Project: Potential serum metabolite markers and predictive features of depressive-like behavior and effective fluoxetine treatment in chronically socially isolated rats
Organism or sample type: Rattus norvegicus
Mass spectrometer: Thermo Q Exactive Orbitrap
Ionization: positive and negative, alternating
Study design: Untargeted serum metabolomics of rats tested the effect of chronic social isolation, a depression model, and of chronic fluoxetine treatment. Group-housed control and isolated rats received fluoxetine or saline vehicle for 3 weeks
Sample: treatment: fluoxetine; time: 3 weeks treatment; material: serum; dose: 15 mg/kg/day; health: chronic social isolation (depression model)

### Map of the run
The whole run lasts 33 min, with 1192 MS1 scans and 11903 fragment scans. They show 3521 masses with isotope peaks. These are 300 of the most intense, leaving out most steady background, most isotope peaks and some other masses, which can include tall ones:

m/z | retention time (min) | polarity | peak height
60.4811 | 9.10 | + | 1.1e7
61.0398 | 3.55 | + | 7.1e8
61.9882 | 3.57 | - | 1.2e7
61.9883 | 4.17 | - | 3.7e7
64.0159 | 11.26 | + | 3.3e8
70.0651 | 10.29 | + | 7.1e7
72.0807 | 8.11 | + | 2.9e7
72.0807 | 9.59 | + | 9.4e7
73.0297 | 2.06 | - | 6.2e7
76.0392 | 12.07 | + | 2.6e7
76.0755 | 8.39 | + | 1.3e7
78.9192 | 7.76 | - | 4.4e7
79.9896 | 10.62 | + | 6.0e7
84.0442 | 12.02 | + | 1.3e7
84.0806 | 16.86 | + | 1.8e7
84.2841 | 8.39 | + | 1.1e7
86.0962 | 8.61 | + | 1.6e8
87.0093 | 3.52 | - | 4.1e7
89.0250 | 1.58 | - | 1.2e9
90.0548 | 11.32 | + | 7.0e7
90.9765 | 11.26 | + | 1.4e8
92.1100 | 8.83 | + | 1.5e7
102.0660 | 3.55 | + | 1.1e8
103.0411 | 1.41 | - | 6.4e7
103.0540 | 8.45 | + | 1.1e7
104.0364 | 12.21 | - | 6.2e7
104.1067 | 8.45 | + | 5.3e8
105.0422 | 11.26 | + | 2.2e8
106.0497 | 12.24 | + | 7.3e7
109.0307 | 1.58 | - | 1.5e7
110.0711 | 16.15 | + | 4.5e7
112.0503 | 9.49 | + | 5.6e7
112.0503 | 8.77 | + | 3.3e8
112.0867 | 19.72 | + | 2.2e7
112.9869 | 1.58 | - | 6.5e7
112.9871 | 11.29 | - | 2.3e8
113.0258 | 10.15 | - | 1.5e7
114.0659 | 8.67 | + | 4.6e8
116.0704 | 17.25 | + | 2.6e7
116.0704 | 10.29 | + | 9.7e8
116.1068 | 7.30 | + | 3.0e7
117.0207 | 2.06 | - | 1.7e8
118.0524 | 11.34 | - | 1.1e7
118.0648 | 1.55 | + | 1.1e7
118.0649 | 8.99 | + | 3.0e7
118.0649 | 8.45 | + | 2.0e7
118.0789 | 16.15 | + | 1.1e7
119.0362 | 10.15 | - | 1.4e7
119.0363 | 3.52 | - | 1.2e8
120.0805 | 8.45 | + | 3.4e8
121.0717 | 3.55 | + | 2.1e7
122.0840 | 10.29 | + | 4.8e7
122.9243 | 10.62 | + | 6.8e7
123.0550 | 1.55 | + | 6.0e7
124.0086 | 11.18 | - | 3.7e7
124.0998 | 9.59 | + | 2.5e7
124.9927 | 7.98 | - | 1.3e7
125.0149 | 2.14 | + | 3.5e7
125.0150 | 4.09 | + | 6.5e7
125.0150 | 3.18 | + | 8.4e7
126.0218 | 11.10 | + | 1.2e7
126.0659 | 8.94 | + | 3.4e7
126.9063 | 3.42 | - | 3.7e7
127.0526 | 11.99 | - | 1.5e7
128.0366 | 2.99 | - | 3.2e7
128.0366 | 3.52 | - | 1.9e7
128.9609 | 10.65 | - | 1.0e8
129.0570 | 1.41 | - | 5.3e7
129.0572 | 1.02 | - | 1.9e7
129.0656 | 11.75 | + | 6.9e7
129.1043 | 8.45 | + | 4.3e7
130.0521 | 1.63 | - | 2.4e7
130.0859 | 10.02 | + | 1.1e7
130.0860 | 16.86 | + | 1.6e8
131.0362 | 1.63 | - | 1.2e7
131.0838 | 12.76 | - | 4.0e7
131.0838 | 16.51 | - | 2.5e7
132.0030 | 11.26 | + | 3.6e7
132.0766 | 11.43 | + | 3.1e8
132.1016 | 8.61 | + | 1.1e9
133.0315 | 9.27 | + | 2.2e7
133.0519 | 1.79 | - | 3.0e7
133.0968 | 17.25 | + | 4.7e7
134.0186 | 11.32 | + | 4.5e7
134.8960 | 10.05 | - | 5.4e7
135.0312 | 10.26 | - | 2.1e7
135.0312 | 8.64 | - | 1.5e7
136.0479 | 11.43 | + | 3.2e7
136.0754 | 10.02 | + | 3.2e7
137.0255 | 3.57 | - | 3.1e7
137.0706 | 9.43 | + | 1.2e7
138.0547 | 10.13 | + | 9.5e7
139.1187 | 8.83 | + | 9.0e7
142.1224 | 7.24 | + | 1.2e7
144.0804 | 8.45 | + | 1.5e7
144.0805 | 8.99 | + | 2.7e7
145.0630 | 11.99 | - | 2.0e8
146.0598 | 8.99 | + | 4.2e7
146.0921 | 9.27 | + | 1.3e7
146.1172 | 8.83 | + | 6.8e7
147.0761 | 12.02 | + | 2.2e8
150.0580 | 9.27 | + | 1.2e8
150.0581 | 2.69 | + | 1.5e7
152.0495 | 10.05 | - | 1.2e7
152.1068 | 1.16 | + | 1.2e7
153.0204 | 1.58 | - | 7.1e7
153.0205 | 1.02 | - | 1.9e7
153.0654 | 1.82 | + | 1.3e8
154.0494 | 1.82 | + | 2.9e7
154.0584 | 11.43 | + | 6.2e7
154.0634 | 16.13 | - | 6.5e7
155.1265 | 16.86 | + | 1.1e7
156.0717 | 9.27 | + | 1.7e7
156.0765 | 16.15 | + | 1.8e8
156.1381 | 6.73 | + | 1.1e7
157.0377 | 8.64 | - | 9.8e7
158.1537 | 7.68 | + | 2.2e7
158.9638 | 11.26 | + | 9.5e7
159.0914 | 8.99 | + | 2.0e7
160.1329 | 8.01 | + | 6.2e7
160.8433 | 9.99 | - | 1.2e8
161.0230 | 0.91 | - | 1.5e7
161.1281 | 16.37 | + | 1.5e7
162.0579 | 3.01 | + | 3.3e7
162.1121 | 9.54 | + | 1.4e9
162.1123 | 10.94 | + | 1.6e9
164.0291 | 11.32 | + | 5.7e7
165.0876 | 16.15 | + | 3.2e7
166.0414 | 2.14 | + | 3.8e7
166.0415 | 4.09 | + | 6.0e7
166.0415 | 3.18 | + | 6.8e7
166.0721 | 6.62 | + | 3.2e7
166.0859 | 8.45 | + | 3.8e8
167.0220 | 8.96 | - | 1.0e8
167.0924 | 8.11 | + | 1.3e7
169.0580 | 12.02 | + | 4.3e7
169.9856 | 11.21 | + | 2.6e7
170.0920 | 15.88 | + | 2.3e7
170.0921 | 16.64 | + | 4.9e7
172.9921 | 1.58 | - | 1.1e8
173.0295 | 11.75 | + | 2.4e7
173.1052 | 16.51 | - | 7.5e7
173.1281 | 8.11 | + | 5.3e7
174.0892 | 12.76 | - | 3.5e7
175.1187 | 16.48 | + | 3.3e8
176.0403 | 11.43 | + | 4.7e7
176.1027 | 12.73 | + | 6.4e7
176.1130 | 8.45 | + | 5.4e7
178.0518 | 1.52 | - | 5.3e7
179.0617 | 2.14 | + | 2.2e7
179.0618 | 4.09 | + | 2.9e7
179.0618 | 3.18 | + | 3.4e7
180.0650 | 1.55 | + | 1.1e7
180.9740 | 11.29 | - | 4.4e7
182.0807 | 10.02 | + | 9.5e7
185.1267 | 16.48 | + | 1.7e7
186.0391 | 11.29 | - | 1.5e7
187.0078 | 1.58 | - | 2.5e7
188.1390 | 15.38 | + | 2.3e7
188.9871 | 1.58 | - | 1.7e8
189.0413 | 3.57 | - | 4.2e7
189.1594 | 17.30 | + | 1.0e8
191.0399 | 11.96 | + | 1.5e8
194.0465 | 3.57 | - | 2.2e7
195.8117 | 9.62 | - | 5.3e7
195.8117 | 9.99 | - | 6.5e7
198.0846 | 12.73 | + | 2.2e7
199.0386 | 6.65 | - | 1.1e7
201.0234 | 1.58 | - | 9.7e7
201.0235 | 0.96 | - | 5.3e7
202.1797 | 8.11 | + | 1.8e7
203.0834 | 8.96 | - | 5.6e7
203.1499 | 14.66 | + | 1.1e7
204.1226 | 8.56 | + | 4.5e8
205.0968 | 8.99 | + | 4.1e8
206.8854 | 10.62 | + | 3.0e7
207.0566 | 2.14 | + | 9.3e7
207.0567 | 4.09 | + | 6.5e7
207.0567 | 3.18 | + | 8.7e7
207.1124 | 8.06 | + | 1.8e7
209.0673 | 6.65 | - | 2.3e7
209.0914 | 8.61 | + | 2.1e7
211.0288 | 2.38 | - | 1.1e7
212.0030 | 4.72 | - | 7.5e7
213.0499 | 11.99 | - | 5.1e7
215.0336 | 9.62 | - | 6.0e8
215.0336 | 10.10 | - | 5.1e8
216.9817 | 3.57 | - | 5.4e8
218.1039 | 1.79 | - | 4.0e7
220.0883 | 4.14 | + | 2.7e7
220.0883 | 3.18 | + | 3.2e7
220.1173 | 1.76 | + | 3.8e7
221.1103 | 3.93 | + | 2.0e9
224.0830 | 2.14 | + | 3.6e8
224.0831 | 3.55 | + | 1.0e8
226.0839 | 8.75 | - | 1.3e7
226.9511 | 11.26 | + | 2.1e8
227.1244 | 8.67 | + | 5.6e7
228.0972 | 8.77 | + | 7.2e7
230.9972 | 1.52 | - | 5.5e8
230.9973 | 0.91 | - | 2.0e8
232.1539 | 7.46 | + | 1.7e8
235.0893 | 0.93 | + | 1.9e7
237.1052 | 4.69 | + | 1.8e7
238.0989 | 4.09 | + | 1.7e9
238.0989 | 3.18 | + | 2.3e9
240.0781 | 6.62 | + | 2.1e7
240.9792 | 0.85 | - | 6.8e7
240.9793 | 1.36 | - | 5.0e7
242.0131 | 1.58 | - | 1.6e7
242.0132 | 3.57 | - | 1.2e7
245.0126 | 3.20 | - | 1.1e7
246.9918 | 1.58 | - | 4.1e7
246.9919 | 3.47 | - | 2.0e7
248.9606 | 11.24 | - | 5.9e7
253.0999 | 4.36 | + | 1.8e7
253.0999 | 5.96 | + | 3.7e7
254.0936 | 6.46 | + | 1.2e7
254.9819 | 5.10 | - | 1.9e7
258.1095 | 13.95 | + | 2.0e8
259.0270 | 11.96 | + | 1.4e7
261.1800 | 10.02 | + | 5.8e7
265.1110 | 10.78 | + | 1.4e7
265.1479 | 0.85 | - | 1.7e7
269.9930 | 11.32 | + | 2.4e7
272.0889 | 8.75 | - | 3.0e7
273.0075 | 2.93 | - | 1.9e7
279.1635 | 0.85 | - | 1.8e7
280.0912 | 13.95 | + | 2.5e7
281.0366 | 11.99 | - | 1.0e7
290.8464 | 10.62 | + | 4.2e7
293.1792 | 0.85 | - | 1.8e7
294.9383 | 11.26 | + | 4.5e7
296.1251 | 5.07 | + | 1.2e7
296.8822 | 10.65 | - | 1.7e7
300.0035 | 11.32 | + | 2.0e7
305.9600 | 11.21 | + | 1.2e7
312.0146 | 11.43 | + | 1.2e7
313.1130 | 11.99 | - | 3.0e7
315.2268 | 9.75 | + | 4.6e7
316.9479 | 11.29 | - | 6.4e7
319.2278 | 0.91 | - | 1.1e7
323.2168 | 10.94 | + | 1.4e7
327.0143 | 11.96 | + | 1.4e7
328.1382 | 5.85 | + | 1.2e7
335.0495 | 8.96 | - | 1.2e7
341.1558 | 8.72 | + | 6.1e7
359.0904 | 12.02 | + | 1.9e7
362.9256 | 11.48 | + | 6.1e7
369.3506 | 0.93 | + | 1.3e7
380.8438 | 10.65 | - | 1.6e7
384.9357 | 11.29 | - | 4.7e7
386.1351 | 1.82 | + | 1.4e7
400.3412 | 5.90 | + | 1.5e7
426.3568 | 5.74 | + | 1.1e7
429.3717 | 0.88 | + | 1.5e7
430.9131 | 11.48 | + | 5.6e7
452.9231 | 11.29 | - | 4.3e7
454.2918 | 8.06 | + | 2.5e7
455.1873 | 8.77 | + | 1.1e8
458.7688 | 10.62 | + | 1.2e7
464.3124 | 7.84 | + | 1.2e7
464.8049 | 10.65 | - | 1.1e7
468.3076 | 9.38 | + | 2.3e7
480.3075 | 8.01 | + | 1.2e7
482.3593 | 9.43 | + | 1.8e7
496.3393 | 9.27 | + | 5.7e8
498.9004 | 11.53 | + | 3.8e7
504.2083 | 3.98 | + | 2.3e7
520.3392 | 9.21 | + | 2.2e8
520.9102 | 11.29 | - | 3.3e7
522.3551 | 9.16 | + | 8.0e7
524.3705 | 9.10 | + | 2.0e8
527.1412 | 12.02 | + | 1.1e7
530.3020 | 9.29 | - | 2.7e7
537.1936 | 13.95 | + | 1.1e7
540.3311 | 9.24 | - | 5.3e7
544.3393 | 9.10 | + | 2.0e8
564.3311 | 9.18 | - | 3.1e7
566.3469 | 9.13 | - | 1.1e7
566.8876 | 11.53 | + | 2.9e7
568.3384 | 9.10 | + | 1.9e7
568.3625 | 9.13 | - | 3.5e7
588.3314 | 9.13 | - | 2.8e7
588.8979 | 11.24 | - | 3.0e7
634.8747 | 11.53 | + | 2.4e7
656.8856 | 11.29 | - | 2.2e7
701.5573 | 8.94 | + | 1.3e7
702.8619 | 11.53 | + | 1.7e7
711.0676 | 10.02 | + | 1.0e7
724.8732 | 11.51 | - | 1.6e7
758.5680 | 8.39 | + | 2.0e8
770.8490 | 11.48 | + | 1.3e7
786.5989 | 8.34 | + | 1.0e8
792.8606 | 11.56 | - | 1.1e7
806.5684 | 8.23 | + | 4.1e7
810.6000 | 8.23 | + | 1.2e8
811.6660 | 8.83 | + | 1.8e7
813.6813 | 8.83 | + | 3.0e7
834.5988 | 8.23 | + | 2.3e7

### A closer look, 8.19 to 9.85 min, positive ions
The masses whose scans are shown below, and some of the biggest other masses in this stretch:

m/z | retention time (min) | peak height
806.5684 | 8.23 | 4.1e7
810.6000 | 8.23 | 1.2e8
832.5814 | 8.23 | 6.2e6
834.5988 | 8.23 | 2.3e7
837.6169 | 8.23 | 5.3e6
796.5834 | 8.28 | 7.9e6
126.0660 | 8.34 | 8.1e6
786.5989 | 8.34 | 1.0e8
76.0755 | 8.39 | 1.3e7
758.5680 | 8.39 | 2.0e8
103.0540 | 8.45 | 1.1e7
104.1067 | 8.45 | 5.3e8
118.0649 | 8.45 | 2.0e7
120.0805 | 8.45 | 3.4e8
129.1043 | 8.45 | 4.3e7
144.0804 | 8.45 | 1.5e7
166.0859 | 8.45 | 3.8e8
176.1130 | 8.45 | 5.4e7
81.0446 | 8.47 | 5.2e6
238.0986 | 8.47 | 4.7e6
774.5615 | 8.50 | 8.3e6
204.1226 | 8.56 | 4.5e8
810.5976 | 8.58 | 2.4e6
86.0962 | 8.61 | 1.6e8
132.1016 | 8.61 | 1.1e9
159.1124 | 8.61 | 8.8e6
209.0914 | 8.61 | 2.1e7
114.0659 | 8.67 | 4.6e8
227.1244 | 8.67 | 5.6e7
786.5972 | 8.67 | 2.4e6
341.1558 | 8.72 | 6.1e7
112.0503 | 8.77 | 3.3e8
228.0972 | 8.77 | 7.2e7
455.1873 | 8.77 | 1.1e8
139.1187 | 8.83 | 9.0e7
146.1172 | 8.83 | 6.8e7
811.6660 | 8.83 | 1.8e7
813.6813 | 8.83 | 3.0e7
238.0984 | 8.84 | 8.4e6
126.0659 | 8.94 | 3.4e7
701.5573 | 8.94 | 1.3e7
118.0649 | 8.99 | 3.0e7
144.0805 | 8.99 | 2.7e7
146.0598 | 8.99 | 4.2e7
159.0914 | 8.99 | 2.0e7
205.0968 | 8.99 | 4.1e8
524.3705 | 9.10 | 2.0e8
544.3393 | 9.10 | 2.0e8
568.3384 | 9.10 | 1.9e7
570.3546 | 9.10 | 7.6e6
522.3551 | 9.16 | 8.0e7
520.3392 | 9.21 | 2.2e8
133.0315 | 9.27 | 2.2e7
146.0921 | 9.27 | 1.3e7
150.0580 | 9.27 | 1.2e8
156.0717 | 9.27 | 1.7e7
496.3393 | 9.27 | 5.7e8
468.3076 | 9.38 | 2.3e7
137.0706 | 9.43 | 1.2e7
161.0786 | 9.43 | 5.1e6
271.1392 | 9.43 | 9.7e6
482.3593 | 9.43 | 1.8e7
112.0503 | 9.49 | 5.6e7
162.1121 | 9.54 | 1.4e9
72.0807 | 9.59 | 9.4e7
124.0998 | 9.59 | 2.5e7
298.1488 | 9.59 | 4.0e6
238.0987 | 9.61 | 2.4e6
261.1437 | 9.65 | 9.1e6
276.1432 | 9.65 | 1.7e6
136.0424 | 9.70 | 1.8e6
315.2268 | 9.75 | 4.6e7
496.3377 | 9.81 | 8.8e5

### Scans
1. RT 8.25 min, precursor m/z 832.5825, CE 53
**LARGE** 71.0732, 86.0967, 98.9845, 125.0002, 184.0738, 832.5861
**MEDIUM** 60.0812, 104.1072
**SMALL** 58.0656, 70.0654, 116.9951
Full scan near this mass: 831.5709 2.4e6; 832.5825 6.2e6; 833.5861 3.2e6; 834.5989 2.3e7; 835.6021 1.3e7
Likely the lipid PC 38:4 (C46H84NO8P, [M+Na]+). Another ion of the same compound would help confirm this. Confidence 0.83.
Peaks: 58.0656 C3H8N+; 60.0812 C3H10N+; 86.0967 C5H12N+; 104.1072 C5H14NO+; 832.5861 precursor

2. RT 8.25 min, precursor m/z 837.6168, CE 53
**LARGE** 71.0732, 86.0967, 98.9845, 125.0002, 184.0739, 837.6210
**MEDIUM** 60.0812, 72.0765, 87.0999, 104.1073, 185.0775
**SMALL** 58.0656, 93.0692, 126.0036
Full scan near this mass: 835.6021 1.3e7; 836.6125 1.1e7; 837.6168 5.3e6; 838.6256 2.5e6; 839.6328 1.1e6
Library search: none. No formula scored well.

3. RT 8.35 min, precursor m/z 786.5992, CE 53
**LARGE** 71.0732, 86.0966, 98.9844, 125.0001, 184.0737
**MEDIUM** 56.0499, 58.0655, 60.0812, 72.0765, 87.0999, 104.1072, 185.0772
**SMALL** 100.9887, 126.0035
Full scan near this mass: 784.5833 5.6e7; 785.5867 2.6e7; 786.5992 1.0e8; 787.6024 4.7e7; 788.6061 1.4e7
Composition C44H85NO8P+; not identified further. Confidence 1.00. Likely class: Glycerophospholipids.
Peaks: 56.0499 C3H6N+; 58.0655 C3H8N+; 60.0812 C3H10N+; 86.0966 C5H12N+; 98.9844 H4O4P+; 104.1072 C5H14NO+; 125.0001 C2H6O4P+; 184.0737 C5H15NO4P+

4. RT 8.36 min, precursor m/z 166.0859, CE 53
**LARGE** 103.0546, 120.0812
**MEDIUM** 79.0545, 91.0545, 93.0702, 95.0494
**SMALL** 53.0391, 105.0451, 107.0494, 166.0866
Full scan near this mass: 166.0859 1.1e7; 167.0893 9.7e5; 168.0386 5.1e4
[M+H]+ of Phenylalanine (C9H11NO2); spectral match. NC(Cc1ccccc1)C(=O)O. Belongs to Organic acids and derivatives > Carboxylic acids and derivatives.
Peaks: 53.0391 C4H5+; 79.0545 C6H7+ loss of C3H5NO2; 91.0545 C7H7+ benzyl/tropylium; 93.0702 C7H9+ loss of C2H3NO2; 95.0494 C6H7O+ loss of C3H5NO; 103.0546 C8H7+ loss of CH5NO2; 107.0494 C7H7O+ loss of C2H5NO; 120.0812 C8H10N+ phenylalanine immonium; 166.0866 precursor

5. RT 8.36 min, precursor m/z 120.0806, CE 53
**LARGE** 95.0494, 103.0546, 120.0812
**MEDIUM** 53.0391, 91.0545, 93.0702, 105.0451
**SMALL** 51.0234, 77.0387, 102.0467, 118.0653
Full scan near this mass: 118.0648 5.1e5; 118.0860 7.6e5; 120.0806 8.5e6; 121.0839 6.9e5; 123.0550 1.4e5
Appears at about the same time as scan 4, whose fragments include this mass, so it may be a piece formed before the scan. Going by this scan only: Composition C8H10N+; not identified further. May be an in-source fragment. Confidence 1.00.
Peaks: 53.0391 C4H5+ loss of C4H5N; 77.0387 C6H5+ loss of C2H5N; 91.0545 C7H7+ loss of CH3N; 93.0702 C7H9+ loss of HCN; 103.0546 C8H7+ loss of NH3; 120.0812 precursor

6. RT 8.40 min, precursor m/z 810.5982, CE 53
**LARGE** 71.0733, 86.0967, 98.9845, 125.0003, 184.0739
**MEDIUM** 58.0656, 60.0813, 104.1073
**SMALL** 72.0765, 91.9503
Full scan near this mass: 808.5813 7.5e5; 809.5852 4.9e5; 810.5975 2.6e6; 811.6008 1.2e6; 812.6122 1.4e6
Elutes with scan 1, and together they fit one molecule, C46H84NO8P, as [M+Na]+ there and [M+H]+ here. [M+H]+ of PC 38:4, C46H84NO8P. Confidence 0.97.
Peaks: 58.0656 C3H8N+; 60.0813 C3H10N+; 86.0967 C5H12N+; 98.9845 H4O4P+; 104.1073 C5H14NO+; 125.0003 C2H6O4P+; 184.0739 C5H15NO4P+

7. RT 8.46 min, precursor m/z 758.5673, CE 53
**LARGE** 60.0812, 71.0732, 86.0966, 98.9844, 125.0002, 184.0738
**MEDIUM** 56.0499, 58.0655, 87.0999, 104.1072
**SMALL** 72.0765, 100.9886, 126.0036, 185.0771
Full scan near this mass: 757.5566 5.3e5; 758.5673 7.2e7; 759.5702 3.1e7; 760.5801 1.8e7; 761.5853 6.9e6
phosphatidylcholine; PC 34:2; C42H80NO8P; [M+H]+. Sum composition; the individual chains are not resolved.
Peaks: 56.0499 C3H6N+; 58.0655 C3H8N+; 60.0812 C3H10N+; 86.0966 C5H12N+; 98.9844 H4O4P+; 104.1072 C5H14NO+; 125.0002 C2H6O4P+; 184.0738 C5H15NO4P+

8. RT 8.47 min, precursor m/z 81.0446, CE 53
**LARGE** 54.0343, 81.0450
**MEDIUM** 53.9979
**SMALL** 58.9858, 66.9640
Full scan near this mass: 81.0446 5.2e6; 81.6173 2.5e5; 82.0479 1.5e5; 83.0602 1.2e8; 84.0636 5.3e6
Likely formula C4H4N2 ([M+H]+, ion C4H5N2+). Confidence 0.96.
Peaks: 54.0343 C3H4N+ loss of HCN; 81.0450 precursor
Structure candidates for C4H4N2 [M+H]+, most likely first: Pyrimidine, c1cncnc1 (0.07); Pyrazine, c1cnccn1 (0.07); not listed (0.86)

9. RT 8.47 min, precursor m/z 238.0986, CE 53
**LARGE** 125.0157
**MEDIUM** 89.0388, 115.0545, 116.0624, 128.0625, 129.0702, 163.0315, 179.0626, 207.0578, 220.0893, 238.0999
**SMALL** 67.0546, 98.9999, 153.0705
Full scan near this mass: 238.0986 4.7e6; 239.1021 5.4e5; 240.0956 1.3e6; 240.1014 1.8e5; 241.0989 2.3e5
Neutral formula C13H16ClNO ([M+H]+); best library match Ketamine, SMILES CNC1(c2ccccc2Cl)CCCCC1=O. Isomers are not excluded. Class: Benzenoids / Benzene and substituted derivatives.
Peaks: 67.0546 C5H7+; 89.0388 C7H5+; 98.9999 C5H4Cl+; 115.0545 C9H7+; 125.0157 C7H6Cl+ chlorobenzyl; 128.0625 C10H8+•; 129.0702 C10H9+; 163.0315 C10H8Cl+ loss of C3H9NO; 238.0999 precursor

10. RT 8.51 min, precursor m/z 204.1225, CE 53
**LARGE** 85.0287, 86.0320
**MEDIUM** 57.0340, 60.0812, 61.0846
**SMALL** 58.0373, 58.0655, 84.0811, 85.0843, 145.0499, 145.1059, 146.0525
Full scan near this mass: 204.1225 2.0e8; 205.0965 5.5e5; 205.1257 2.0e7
Composition C9H18NO4+; not identified further. Confidence 1.00. Likely class: Fatty Acyls.
Peaks: 57.0340 C3H5O+; 60.0812 C3H10N+; 85.0287 C4H5O2+

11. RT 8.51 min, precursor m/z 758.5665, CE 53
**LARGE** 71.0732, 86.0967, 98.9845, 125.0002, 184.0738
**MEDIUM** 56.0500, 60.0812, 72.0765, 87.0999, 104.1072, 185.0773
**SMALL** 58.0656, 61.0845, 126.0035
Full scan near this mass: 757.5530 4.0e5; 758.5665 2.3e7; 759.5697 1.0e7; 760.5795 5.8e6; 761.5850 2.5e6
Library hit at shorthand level: PC 34:2 | C42H80NO8P | [M+H]+. Only the total of carbons and double bonds is known. Compound class: phosphatidylcholine.
Peaks: 86.0967 C5H12N+; 98.9845 H4O4P+; 104.1072 C5H14NO+; 125.0002 C2H6O4P+; 184.0738 C5H15NO4P+

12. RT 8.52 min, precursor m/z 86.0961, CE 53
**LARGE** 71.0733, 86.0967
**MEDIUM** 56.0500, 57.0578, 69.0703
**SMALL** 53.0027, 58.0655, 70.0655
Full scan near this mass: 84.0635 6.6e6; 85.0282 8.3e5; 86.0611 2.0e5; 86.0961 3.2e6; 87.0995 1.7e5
Composition C5H12N+; not identified further. Confidence 1.00.
Peaks: 56.0500 C3H6N+ loss of C2H6; 58.0655 C3H8N+ loss of C2H4; 69.0703 C5H9+ loss of NH3; 70.0655 C4H8N+ loss of CH4; 86.0967 precursor

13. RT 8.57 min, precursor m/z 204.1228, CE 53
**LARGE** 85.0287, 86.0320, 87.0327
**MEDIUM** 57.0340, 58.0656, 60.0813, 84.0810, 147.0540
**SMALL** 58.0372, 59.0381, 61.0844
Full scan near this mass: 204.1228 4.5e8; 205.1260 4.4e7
Composition C9H18NO4+; not identified further. Confidence 1.00.
Peaks: 57.0340 C3H5O+; 58.0656 C3H8N+; 60.0813 C3H10N+; 84.0810 C5H10N+; 85.0287 C4H5O2+

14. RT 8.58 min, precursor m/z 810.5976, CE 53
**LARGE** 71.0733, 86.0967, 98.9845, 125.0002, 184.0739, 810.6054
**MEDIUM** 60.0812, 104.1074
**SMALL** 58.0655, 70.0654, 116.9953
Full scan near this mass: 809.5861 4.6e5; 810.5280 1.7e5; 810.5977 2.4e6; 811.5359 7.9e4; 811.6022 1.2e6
[M+H]+ of PC 38:4, C46H84NO8P. Confidence 0.97.
Peaks: 58.0655 C3H8N+; 60.0812 C3H10N+; 86.0967 C5H12N+; 98.9845 H4O4P+; 104.1074 C5H14NO+; 125.0002 C2H6O4P+; 184.0739 C5H15NO4P+; 810.6054 precursor

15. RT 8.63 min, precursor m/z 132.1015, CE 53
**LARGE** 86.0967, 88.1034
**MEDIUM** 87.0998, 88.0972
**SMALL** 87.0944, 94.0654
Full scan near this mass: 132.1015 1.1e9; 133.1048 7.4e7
Likely formula C6H13NO2 ([M+H]+, ion C6H14NO2+). Confidence 0.95. Likely class: Carboxylic acids and derivatives.
Peaks: 86.0967 C5H12N+ loss of CH2O2
Structure candidates for C6H13NO2 [M+H]+, most likely first: Leucine, CC(C)CC(N)C(=O)O (0.13); Isoleucine, CCC(C)C(N)C(=O)O (0.08); not listed (0.79)

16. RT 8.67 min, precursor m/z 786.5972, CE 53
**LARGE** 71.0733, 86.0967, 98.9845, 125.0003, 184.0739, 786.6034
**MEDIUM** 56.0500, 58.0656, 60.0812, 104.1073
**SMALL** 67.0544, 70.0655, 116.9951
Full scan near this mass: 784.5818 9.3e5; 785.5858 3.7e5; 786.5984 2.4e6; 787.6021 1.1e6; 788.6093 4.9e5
Composition C44H85NO8P+; not identified further. Confidence 1.00. Likely class: Glycerophospholipids.
Peaks: 56.0500 C3H6N+; 58.0656 C3H8N+; 60.0812 C3H10N+; 86.0967 C5H12N+; 98.9845 H4O4P+; 104.1073 C5H14NO+; 125.0003 C2H6O4P+; 184.0739 C5H15NO4P+; 786.6034 precursor

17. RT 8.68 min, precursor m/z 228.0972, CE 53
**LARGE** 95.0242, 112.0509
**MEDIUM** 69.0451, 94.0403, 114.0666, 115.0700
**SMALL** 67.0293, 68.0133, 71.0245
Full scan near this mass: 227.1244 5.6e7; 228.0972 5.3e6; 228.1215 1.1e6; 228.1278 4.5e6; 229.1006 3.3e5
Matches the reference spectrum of Deoxycytidine. Formula C9H13N3O4, ion [M+H]+, structure N=c1ccn(C2CC(O)C(CO)O2)c(O)n1. (Nucleosides, nucleotides, and analogues > Pyrimidine nucleosides).
Peaks: 67.0293 C3H3N2+; 68.0133 C3H2NO+; 69.0451 C3H5N2+; 94.0403 C4H4N3+; 95.0242 C4H3N2O+; 112.0509 C4H6N3O+

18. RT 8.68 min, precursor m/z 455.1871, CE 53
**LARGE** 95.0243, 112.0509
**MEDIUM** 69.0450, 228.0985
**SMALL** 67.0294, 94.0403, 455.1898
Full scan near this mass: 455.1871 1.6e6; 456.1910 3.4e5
Comes out with scan 17, and together they fit one molecule, C9H13N3O4, as [M+H]+ there and [2M+H]+ here. That would make the ion C18H27N6O8+.
Peaks: 69.0450 C3H5N2+; 94.0403 C4H4N3+; 95.0243 C4H3N2O+; 112.0509 C4H6N3O+; 228.0985 C9H14N3O4+; 455.1898 precursor

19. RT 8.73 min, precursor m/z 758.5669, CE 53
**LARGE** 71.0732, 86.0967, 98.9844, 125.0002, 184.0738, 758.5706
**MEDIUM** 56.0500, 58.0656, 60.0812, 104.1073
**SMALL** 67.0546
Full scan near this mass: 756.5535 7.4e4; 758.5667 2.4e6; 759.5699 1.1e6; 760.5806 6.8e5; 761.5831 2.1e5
[M+H]+ of PC 34:2, C42H80NO8P; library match, given at the level the spectrum supports. Only the total of carbons and double bonds is known. Class: phosphatidylcholine.
Peaks: 86.0967 C5H12N+; 98.9844 H4O4P+; 104.1073 C5H14NO+; 125.0002 C2H6O4P+; 184.0738 C5H15NO4P+; 758.5706 precursor

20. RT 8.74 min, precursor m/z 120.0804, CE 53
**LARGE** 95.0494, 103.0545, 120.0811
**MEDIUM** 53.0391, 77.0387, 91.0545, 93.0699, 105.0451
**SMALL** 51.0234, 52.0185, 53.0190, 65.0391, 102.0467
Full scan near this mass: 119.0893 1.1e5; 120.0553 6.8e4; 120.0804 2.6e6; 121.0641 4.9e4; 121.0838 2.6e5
This mass peaks at the same time as that of scan 4, which has this ion among its fragments, so it may be a piece broken off in the ion source. Without that clue: Composition C8H10N+; not identified further. May be an in-source fragment. Confidence 1.00.
Peaks: 53.0391 C4H5+ loss of C4H5N; 77.0387 C6H5+ loss of C2H5N; 91.0545 C7H7+ loss of CH3N; 93.0699 C7H9+ loss of HCN; 103.0545 C8H7+ loss of NH3; 120.0811 precursor

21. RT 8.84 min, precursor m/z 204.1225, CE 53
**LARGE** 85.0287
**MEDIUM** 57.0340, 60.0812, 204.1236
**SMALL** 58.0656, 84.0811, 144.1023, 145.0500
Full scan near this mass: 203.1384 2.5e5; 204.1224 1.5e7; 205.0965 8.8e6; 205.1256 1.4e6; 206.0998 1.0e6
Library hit: Acetylcarnitine; C9H17NO4; [M+H]+; CC(=O)OC(CC(=O)[O-])C[N+](C)(C)C. Compound class: Lipids and lipid-like molecules / Fatty Acyls.
Peaks: 57.0340 C3H5O+; 58.0656 C3H8N+ dimethyliminium; 60.0812 C3H10N+ protonated trimethylamine; 84.0811 C5H10N+; 85.0287 C4H5O2+ acylcarnitine marker; 144.1023 C7H14NO2+ loss of C2H4O2; 204.1236 precursor

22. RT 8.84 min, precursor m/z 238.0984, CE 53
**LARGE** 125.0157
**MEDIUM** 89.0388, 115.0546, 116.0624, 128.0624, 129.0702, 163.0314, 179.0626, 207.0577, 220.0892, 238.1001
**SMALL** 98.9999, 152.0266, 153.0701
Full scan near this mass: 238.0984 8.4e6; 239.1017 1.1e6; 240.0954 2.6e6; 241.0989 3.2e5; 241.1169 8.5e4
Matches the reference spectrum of Ketamine. Formula C13H16ClNO, ion [M+H]+, structure CNC1(c2ccccc2Cl)CCCCC1=O. Compound class: Benzenoids > Benzene and substituted derivatives.
Peaks: 89.0388 C7H5+; 98.9999 C5H4Cl+; 115.0546 C9H7+; 125.0157 C7H6Cl+ chlorobenzyl; 128.0624 C10H8+•; 129.0702 C10H9+; 152.0266 C8H7ClN+ loss of C5H10O; 163.0314 C10H8Cl+ loss of C3H9NO; 238.1001 precursor

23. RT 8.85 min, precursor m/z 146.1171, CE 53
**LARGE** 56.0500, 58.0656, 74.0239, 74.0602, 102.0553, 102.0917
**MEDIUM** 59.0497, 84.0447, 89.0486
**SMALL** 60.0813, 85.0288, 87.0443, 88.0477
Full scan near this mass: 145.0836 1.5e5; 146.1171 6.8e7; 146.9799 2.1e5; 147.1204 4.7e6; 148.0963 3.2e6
Composition C7H16NO2+; not identified further. Confidence 0.97.
Peaks: 56.0500 C3H6N+ loss of C4H10O2; 58.0656 C3H8N+ loss of C4H8O2; 59.0497 C3H7O+ loss of C4H9NO; 60.0813 C3H10N+ loss of C4H6O2; 74.0239 C2H4NO2+ loss of C5H12; 74.0602 C3H8NO+ loss of C4H8O; 84.0447 C4H6NO+; 102.0553 C4H8NO2+ loss of C3H8; 102.0917 C5H12NO+ loss of C2H4O

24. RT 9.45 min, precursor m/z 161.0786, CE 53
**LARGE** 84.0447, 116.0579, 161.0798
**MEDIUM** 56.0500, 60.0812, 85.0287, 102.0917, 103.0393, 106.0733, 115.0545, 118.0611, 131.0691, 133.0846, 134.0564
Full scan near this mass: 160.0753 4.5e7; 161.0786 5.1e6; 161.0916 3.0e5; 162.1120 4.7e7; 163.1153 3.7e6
Tentative composition C10H10NO+. What was isolated is the M+1 isotope of that ion.

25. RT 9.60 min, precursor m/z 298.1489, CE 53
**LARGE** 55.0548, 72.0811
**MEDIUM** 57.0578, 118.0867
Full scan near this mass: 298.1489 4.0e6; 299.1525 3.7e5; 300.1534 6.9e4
The ion is best explained as C11H24NO8+.
Peaks: 55.0548 C4H7+; 72.0811 C4H10N+; 118.0867 C5H12NO2+

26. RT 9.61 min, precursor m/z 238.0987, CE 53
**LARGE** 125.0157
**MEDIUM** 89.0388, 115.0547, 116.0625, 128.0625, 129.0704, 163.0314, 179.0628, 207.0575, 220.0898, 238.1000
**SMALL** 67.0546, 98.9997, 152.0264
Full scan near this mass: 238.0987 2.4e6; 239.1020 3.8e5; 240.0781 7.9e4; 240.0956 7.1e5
Neutral formula C13H16ClNO ([M+H]+); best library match Ketamine, SMILES CNC1(c2ccccc2Cl)CCCCC1=O. Class: Benzenoids / Benzene and substituted derivatives.
Peaks: 67.0546 C5H7+; 89.0388 C7H5+; 98.9997 C5H4Cl+; 115.0547 C9H7+; 125.0157 C7H6Cl+ chlorobenzyl; 128.0625 C10H8+•; 129.0704 C10H9+; 152.0264 C8H7ClN+ loss of C5H10O; 163.0314 C10H8Cl+ loss of C3H9NO; 238.1000 precursor

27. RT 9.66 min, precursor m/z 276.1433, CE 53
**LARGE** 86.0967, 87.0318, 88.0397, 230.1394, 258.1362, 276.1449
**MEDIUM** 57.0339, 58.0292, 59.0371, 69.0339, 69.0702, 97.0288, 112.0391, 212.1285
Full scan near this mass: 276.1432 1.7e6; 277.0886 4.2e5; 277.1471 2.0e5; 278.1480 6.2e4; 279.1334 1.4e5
Composition C12H22NO6+; not identified further. Confidence 0.96.
Peaks: 57.0339 C3H5O+; 58.0292 C2H4NO+; 69.0339 C4H5O+; 69.0702 C5H9+; 86.0967 C5H12N+; 88.0397 C3H6NO2+; 97.0288 C5H5O2+; 112.0391 C5H6NO2+; 212.1285 C11H18NO3+ loss of CH2O2 + H2O; 230.1394 C11H20NO4+ loss of CH2O2; 276.1449 precursor

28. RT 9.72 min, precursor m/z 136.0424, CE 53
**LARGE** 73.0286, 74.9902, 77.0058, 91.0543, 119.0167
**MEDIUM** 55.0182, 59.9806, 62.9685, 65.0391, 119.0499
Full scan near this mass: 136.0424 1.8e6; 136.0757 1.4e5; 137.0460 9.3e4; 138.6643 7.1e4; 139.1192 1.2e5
Composition C4H10NO2S+; not identified further. Confidence 1.00. Likely class: Carboxylic acids and derivatives.
Peaks: 55.0182 C3H3O+; 73.0286 C3H5O2+ loss of CH5NS; 74.9902 C2H3OS+ loss of C2H7NO; 77.0058 C2H5OS+ loss of C2H5NO; 119.0167 C4H7O2S+ loss of NH3

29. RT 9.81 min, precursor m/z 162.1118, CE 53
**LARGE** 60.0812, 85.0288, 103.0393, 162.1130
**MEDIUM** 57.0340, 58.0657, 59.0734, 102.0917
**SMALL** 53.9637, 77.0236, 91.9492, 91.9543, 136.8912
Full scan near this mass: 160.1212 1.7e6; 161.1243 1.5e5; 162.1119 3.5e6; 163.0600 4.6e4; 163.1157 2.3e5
Composition C7H16NO3+; not identified further. Confidence 1.00. Likely class: Organonitrogen compounds.
Peaks: 57.0340 C3H5O+; 58.0657 C3H8N+; 60.0812 C3H10N+; 85.0288 C4H5O2+; 102.0917 C5H12NO+ loss of C2H4O2; 103.0393 C4H7O3+ loss of C3H9N; 162.1130 precursor

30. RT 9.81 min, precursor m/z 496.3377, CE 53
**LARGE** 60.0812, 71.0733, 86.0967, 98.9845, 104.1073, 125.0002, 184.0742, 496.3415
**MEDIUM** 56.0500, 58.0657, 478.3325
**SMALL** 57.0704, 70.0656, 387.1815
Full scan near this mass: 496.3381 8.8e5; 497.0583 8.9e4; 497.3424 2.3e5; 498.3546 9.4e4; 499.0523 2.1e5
Fragments are those of a lysophosphatidylcholine. Mass fits LPC 16:0, C24H50NO7P, as [M+H]+.
Peaks: 56.0500 C3H6N+; 57.0704 C4H9+; 58.0657 C3H8N+; 60.0812 C3H10N+; 70.0656 C4H8N+; 86.0967 C5H12N+; 98.9845 H4O4P+; 104.1073 C5H14NO+; 125.0002 C2H6O4P+; 184.0742 C5H15NO4P+; 496.3415 precursor

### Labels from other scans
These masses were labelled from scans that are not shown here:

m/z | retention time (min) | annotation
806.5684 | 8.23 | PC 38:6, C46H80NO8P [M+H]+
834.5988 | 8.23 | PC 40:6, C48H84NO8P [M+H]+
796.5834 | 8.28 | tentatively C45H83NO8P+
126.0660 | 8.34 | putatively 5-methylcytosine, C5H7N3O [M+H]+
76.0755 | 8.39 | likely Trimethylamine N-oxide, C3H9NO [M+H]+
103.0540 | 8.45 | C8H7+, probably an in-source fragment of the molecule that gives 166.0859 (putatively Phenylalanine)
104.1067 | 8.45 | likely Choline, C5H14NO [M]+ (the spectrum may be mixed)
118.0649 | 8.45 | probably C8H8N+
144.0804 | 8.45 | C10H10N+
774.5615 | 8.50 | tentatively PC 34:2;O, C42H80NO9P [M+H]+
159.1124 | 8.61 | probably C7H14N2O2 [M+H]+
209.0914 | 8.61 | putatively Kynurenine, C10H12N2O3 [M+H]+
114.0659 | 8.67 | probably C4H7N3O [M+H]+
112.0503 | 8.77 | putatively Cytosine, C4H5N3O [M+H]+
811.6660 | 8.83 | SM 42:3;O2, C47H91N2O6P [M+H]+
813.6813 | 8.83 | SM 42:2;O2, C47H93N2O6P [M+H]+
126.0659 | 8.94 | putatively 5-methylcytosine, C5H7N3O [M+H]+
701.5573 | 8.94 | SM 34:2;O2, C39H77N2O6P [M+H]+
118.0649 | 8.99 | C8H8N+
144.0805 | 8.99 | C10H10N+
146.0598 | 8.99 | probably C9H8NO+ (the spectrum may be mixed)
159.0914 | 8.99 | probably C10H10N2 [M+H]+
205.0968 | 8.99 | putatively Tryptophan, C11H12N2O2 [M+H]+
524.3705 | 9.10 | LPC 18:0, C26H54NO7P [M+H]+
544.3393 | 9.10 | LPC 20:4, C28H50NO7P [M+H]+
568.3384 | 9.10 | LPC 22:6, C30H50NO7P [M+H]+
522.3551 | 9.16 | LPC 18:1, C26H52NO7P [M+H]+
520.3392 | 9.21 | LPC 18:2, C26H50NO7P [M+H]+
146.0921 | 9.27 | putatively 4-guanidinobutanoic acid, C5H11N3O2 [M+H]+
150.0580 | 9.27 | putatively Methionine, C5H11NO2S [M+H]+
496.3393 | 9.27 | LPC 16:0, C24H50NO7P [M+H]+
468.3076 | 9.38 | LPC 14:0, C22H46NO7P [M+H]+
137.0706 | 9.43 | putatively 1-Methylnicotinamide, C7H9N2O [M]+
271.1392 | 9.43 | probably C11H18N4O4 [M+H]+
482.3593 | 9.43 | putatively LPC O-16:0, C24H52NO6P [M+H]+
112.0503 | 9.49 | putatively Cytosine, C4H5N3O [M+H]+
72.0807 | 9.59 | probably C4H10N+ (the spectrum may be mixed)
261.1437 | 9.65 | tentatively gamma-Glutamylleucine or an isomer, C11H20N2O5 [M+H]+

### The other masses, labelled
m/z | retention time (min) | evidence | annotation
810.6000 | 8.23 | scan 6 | PC 38:4, C46H84NO8P [M+H]+
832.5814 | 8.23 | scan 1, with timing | probably [M+Na]+ of the molecule that gives 810.6000 (PC 38:4)
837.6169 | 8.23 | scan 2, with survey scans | probably an isotope peak of 836.6129
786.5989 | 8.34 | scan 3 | C44H85NO8P+
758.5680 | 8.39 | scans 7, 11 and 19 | PC 34:2, C42H80NO8P [M+H]+
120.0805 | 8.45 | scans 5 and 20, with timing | C8H10N+, probably an in-source fragment of the molecule that gives 166.0859 (putatively Phenylalanine)
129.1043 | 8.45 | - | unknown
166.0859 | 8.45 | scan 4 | putatively Phenylalanine, C9H11NO2 [M+H]+
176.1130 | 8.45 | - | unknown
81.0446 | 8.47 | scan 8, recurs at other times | probably C4H4N2 [M+H]+ (perhaps background, or a peak's tail)
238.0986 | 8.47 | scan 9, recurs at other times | putatively Ketamine, C13H16ClNO [M+H]+ (perhaps background, or a peak's tail)
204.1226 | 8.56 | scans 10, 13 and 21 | putatively Acetylcarnitine, C9H17NO4 [M+H]+
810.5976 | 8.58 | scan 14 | PC 38:4, C46H84NO8P [M+H]+
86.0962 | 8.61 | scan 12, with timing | C5H12N+, probably an in-source fragment of the molecule that gives 132.1016 (C6H13NO2)
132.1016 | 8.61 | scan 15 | probably C6H13NO2 [M+H]+
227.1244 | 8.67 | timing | probably [2M+H]+ of the molecule that gives 114.0659 (C4H7N3O)
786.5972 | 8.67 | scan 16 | C44H85NO8P+
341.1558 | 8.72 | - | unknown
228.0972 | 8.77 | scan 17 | putatively Deoxycytidine, C9H13N3O4 [M+H]+
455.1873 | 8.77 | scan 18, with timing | probably [2M+H]+ of the molecule that gives 228.0972 (putatively Deoxycytidine)
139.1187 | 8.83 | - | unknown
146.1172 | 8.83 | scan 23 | C7H16NO2+
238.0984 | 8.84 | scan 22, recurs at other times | putatively Ketamine, C13H16ClNO [M+H]+ (perhaps background, or a peak's tail)
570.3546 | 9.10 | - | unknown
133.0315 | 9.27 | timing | probably [M+H-NH3]+ of the molecule that gives 150.0580 (putatively Methionine)
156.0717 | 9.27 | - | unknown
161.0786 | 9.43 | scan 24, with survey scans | probably an isotope peak of 160.0753
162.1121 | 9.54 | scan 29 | C7H16NO3+
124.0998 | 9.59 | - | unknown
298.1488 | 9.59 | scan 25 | C11H24NO8+
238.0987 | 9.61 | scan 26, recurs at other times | putatively Ketamine, C13H16ClNO [M+H]+ (perhaps background, or a peak's tail)
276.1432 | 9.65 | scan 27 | C12H22NO6+
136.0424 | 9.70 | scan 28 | C4H10NO2S+
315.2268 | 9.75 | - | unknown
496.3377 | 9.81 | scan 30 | LPC 16:0, C24H50NO7P [M+H]+

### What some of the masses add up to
- At 8.23 min, 2 masses probably come from one molecule, PC 38:4 (C46H84NO8P): 810.6000 [M+H]+ and 832.5814 [M+Na]+.
- At 8.45 min, 3 masses probably come from one molecule, putatively Phenylalanine (C9H11NO2): 166.0859 [M+H]+, 103.0540 fragment and 120.0805 fragment.
- At 8.61 min, 2 masses probably come from one molecule, C6H13NO2: 132.1016 [M+H]+ and 86.0962 fragment.
- At 8.67 min, 2 masses probably come from one molecule, C4H7N3O: 114.0659 [M+H]+ and 227.1244 [2M+H]+.
- At 8.77 min, 2 masses probably come from one molecule, putatively Deoxycytidine (C9H13N3O4): 228.0972 [M+H]+ and 455.1873 [2M+H]+.
- At 9.27 min, 2 masses probably come from one molecule, putatively Methionine (C5H11NO2S): 150.0580 [M+H]+ and 133.0315 [M+H-NH3]+.